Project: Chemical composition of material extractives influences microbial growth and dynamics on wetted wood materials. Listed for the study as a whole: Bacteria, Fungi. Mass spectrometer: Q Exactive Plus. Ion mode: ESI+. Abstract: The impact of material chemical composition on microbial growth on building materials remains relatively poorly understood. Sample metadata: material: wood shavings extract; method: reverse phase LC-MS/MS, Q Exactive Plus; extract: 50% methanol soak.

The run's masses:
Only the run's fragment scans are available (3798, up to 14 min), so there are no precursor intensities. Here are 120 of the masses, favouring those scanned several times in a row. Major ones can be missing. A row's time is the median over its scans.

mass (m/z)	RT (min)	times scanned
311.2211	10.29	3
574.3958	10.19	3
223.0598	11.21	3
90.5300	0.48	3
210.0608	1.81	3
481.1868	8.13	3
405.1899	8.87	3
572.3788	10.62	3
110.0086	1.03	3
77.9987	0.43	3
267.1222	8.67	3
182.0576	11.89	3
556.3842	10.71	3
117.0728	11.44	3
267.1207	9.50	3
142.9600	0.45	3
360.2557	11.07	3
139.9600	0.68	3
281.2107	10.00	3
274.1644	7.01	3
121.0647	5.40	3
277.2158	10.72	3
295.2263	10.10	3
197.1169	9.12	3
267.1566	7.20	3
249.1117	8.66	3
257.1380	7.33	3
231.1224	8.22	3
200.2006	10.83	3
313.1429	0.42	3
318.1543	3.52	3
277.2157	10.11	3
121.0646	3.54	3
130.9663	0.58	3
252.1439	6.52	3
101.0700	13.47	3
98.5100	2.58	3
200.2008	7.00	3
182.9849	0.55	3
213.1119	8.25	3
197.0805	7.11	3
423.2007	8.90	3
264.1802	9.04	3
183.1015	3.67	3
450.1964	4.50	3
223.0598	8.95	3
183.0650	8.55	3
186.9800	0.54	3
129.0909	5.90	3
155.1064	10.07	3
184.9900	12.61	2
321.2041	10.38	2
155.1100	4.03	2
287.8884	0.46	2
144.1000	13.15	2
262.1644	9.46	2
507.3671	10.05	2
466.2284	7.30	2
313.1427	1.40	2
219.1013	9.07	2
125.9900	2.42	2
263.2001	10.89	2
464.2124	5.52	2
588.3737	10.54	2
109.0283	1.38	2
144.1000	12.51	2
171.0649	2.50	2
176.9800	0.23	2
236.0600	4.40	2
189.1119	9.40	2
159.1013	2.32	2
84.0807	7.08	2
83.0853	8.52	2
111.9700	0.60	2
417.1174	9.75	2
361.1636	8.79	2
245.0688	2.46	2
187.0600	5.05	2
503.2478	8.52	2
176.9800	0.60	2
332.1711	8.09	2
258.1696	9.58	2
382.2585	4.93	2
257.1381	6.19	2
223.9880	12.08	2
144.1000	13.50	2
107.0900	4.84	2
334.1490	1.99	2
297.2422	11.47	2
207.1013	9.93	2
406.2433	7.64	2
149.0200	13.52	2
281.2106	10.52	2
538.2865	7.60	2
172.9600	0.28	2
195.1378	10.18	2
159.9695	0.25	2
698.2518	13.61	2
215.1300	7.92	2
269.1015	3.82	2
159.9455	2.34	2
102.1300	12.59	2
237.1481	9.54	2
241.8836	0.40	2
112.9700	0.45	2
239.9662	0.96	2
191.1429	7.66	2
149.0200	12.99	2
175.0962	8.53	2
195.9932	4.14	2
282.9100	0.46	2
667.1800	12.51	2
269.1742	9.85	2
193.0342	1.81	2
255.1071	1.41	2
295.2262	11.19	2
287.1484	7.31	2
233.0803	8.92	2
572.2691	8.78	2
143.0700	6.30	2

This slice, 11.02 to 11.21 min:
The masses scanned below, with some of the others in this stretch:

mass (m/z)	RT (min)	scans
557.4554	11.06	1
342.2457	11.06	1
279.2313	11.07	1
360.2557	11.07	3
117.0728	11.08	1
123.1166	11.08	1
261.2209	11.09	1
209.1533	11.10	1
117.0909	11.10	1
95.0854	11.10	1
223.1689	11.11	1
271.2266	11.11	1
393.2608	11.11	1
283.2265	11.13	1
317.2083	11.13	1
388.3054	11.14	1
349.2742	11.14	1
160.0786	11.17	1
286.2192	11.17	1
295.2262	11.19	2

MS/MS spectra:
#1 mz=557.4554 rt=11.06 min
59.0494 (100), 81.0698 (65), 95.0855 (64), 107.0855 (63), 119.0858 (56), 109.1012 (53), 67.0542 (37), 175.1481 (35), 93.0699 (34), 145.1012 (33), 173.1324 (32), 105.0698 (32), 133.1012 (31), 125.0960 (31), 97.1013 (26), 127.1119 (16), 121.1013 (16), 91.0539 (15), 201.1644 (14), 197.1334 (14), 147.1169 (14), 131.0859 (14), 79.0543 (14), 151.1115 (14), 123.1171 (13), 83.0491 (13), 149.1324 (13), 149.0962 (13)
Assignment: Ion formula C36H61O4+; adduct and structure open.
Peak formulas, by exact mass: 59.0494: C3H7O+; 67.0542: C5H7+; 79.0543: C6H7+; 81.0698: C6H9+; 83.0491: C5H7O+; 91.0539: C7H7+; 93.0699: C7H9+; 95.0855: C7H11+; 97.1013: C7H13+; 105.0698: C8H9+; 107.0855: C8H11+; 109.1012: C8H13+; 119.0858: C9H11+; 121.1013: C9H13+; 123.1171: C9H15+; 125.0960: C8H13O+; 127.1119: C8H15O+; 131.0859: C10H11+; 133.1012: C10H13+; 145.1012: C11H13+; 147.1169: C11H15+; 149.0962: C10H13O+; 149.1324: C11H17+; 151.1115: C10H15O+; 173.1324: C13H17+; 175.1481: C13H19+; 201.1644: C15H21+

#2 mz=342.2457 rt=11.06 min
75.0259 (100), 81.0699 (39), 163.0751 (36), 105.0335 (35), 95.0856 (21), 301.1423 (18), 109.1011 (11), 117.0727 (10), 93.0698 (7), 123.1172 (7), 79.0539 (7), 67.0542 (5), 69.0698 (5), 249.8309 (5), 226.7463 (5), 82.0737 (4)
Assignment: Formula candidates: C19H36NO2S+ 0.88. If right, neutral C19H35NO2S, [M+H]+. Under C19H36NO2S+: assigned product ions: 163.0751 C10H11O2+, 123.1172 C9H15+, 117.0727 C6H13S+, 109.1011 C8H13+, 105.0335 C7H5O+, 95.0856 C7H11+, 93.0698 C7H9+, 81.0699 C6H9+, 79.0539 C6H7+, 75.0259 C3H7S+, 69.0698 C5H9+, 67.0542 C5H7+. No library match.

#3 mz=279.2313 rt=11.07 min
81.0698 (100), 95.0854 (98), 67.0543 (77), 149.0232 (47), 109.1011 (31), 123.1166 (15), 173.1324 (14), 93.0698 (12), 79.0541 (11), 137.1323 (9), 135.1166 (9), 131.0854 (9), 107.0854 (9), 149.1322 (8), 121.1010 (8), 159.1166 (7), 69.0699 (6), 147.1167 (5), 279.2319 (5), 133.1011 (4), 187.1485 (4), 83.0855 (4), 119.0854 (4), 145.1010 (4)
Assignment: Ion formula C18H31O2+; adduct and structure open. Likely class: Fatty Acyls.
Peak formulas, by exact mass: 67.0543: C5H7+; 69.0699: C5H9+; 79.0541: C6H7+; 81.0698: C6H9+; 83.0855: C6H11+; 93.0698: C7H9+; 95.0854: C7H11+; 107.0854: C8H11+; 109.1011: C8H13+; 119.0854: C9H11+; 121.1010: C9H13+; 123.1166: C9H15+; 131.0854: C10H11+; 133.1011: C10H13+; 135.1166: C10H15+; 137.1323: C10H17+; 145.1010: C11H13+; 147.1167: C11H15+; 149.1322: C11H17+; 279.2319: C18H31O2+ (precursor)

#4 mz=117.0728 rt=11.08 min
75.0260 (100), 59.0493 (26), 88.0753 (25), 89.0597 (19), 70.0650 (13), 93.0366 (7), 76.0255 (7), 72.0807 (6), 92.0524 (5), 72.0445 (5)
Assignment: Losses from the precursor: C3H6 to 75.0260. No confident formula. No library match.

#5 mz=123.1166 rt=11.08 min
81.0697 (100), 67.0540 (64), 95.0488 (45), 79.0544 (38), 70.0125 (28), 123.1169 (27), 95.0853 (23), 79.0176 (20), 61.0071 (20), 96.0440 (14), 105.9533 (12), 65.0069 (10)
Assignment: Ion formula C9H15+; adduct and structure open.
Peak formulas, by exact mass: 67.0540: C5H7+; 79.0544: C6H7+; 81.0697: C6H9+; 95.0853: C7H11+; 123.1169: C9H15+ (precursor)

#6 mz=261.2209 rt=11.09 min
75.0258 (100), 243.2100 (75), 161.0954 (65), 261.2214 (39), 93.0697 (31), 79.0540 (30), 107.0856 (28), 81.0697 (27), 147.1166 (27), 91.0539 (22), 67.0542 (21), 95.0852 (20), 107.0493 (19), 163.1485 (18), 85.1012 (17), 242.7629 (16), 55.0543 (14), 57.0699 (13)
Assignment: Ion formula C18H29O+; adduct and structure open.
Peak formulas, by exact mass: 55.0543: C4H7+; 57.0699: C4H9+; 67.0542: C5H7+; 79.0540: C6H7+; 81.0697: C6H9+; 85.1012: C6H13+; 91.0539: C7H7+; 93.0697: C7H9+; 95.0852: C7H11+; 107.0493: C7H7O+; 107.0856: C8H11+; 147.1166: C11H15+; 161.0954: C11H13O+; 163.1485: C12H19+; 243.2100: C18H27+; 261.2214: C18H29O+ (precursor)

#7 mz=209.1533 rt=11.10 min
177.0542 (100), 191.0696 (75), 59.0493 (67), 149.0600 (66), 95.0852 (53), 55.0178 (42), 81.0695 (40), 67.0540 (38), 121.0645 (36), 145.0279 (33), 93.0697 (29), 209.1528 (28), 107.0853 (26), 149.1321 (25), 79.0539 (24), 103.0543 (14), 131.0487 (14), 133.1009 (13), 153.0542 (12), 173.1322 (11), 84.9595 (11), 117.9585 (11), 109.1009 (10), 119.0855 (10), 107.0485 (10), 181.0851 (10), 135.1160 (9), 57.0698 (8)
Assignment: Ion formula C13H21O2+; adduct and structure open.
Peak formulas, by exact mass: 55.0178: C3H3O+; 57.0698: C4H9+; 59.0493: C3H7O+; 67.0540: C5H7+; 79.0539: C6H7+; 81.0695: C6H9+; 93.0697: C7H9+; 95.0852: C7H11+; 103.0543: C8H7+; 107.0485: C7H7O+; 107.0853: C8H11+; 109.1009: C8H13+; 119.0855: C9H11+; 121.0645: C8H9O+; 133.1009: C10H13+; 135.1160: C10H15+; 149.1321: C11H17+; 173.1322: C13H17+; 209.1528: C13H21O2+ (precursor)

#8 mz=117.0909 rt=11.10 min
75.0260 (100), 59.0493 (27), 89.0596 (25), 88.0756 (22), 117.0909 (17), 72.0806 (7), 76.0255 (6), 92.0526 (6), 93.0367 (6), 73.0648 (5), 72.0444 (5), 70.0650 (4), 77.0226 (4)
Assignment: Ion formula probably C6H13O2+. Possibly formed in the source. Some main peaks are unassigned, so the spectrum may be mixed.

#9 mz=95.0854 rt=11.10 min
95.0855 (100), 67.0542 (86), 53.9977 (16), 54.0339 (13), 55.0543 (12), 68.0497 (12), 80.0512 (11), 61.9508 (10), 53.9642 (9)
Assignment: Ion formula C7H11+; adduct and structure open. Possibly formed in the source.
Peak formulas, by exact mass: 55.0543: C4H7+; 67.0542: C5H7+; 95.0855: C7H11+ (precursor)

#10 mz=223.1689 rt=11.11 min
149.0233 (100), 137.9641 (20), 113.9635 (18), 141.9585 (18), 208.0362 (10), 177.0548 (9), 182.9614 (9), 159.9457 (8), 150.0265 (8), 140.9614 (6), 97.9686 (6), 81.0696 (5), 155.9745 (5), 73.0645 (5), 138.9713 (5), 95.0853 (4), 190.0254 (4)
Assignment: Ion formula probably C14H23O2+. The call may need more than this one scan. Some main peaks are unassigned, so the spectrum may be mixed.

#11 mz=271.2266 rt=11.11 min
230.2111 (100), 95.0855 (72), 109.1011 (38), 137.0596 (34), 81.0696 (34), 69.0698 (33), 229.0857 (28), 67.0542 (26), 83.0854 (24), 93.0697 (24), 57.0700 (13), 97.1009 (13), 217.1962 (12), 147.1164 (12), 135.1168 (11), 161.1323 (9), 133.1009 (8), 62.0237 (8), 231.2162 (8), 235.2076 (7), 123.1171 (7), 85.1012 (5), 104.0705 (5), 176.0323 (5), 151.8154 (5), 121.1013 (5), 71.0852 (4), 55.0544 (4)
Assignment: Ion formula C16H31O3+; adduct and structure open.
Peak formulas, by exact mass: 55.0544: C4H7+; 57.0700: C4H9+; 67.0542: C5H7+; 69.0698: C5H9+; 71.0852: C5H11+; 81.0696: C6H9+; 83.0854: C6H11+; 85.1012: C6H13+; 93.0697: C7H9+; 95.0855: C7H11+; 97.1009: C7H13+; 109.1011: C8H13+; 121.1013: C9H13+; 123.1171: C9H15+; 133.1009: C10H13+; 135.1168: C10H15+; 147.1164: C11H15+

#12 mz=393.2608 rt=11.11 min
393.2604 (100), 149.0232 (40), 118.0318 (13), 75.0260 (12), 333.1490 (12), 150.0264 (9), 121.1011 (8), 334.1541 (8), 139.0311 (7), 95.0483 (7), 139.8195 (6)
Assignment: Ion formula C21H38NaO5+; adduct and structure open. Another ion of the same compound would help confirm this.

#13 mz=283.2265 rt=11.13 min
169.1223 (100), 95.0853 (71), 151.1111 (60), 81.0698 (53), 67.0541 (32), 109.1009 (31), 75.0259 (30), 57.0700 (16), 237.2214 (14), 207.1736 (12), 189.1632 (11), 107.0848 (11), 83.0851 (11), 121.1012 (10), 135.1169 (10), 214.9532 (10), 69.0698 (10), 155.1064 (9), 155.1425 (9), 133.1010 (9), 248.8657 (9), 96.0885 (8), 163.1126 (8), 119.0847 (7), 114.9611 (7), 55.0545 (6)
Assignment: Ion formula C17H31O3+; adduct and structure open.
Peak formulas, by exact mass: 55.0545: C4H7+; 57.0700: C4H9+; 67.0541: C5H7+; 69.0698: C5H9+; 81.0698: C6H9+; 83.0851: C6H11+; 95.0853: C7H11+; 107.0848: C8H11+; 109.1009: C8H13+; 119.0847: C9H11+; 121.1012: C9H13+; 133.1010: C10H13+; 135.1169: C10H15+; 151.1111: C10H15O+; 155.1064: C9H15O2+; 155.1425: C10H19O+; 169.1223: C10H17O2+; 189.1632: C14H21+; 207.1736: C14H23O+; 237.2214: C16H29O+

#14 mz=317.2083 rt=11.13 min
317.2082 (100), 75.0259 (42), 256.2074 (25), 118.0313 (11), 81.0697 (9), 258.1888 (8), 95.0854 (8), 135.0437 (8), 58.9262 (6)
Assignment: Ion formula C18H30NaO3+; adduct and structure open. Another ion of the same compound would help confirm this.

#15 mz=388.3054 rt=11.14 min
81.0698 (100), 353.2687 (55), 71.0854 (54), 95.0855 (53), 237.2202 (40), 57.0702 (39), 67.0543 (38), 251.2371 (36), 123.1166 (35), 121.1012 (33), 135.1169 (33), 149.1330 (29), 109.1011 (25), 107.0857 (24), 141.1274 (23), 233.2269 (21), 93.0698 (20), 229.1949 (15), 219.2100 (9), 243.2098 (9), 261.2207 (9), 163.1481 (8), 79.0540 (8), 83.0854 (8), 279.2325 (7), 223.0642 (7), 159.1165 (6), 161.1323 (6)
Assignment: Likely the lipid MG 18:2;O (C21H38O5, [M+NH4]+).
Peak formulas, by exact mass: 57.0702: C4H9+; 67.0543: C5H7+; 71.0854: C5H11+; 79.0540: C6H7+; 81.0698: C6H9+; 83.0854: C6H11+; 93.0698: C7H9+; 95.0855: C7H11+; 107.0857: C8H11+; 109.1011: C8H13+; 121.1012: C9H13+; 123.1166: C9H15+; 135.1169: C10H15+; 141.1274: C9H17O+; 149.1330: C11H17+; 159.1165: C12H15+; 161.1323: C12H17+; 163.1481: C12H19+; 237.2202: C16H29O+; 243.2098: C18H27+; 251.2371: C17H31O+; 261.2207: C18H29O+; 279.2325: C18H31O2+; 353.2687: C21H37O4+

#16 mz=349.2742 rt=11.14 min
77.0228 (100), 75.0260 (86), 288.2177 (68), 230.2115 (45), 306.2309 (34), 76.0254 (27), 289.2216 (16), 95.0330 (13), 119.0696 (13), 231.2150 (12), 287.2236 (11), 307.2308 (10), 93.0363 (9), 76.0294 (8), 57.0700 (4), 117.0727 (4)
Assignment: Fragments with one fitting formula: 119.0696 C5H11O3+, 77.0228 C2H5O3+. No confident formula. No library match.

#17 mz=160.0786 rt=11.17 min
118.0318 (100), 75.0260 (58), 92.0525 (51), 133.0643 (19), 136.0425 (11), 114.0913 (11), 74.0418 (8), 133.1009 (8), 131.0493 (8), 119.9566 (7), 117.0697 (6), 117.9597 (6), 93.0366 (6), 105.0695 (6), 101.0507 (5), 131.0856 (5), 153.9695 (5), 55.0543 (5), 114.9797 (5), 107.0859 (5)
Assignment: Ion formula probably C7H14NOS+.
Peak formulas, by exact mass: 55.0543: C4H7+; 75.0260: C3H7S+; 92.0525: C3H10NS+; 93.0366: C3H9OS+; 114.0913: C6H12NO+; 118.0318: C4H8NOS+

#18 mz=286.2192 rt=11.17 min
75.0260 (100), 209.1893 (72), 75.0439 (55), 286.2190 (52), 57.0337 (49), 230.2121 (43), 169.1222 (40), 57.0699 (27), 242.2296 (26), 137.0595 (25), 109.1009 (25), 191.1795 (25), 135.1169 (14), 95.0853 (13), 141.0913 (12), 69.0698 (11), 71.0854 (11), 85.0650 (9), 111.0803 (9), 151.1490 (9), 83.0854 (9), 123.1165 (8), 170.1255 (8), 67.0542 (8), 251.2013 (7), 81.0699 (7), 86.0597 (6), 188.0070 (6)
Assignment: Losses from the precursor: CO2 to 242.2296. Fragments with one fitting formula: 123.1165 C9H15+, 111.0803 C7H11O+, 109.1009 C8H13+, 95.0853 C7H11+, 86.0597 C4H8NO+, 85.0650 C5H9O+, 83.0854 C6H11+, 81.0699 C6H9+, 75.0439 C3H7O2+, 71.0854 C5H11+, 69.0698 C5H9+, 67.0542 C5H7+, 57.0699 C4H9+, 57.0337 C3H5O+. No confident formula. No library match.

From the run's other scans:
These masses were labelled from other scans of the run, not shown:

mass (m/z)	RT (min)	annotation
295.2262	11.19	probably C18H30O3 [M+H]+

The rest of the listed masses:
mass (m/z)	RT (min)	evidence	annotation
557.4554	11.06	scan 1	C36H61O4+
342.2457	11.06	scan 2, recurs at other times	unlabelled (perhaps background, or a peak's tail)
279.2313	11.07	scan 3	C18H31O2+
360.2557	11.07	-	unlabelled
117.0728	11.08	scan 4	unlabelled
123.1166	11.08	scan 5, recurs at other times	C9H15+ (perhaps background, or a peak's tail)
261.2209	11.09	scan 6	C18H29O+
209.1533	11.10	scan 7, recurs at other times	C13H21O2+ (perhaps background, or a peak's tail)
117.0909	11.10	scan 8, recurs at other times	tentatively C6H13O2+ (the spectrum may be mixed) (perhaps background, or a peak's tail)
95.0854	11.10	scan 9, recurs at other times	probably C7H11+ (perhaps background, or a peak's tail)
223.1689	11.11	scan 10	tentatively C14H23O2+ (the spectrum may be mixed)
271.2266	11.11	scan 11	C16H31O3+
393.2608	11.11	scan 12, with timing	probably [M+Na]+ of the molecule that gives 388.3054 (likely MG 18:2;O)
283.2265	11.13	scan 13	C17H31O3+
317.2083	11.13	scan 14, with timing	probably [M+Na]+ of the molecule that gives 295.2262 (C18H30O3)
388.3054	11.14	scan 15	likely MG 18:2;O, C21H38O5 [M+NH4]+
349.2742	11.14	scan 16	unlabelled
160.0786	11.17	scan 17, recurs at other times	tentatively C7H14NOS+ (perhaps background, or a peak's tail)
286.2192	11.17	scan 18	unlabelled

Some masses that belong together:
- At 11.14 min, 2 masses probably come from one molecule, likely MG 18:2;O (C21H38O5): 388.3054 [M+NH4]+ and 393.2608 [M+Na]+.
- At 11.19 min, 2 masses probably come from one molecule, C18H30O3: 295.2262 [M+H]+ and 317.2083 [M+Na]+.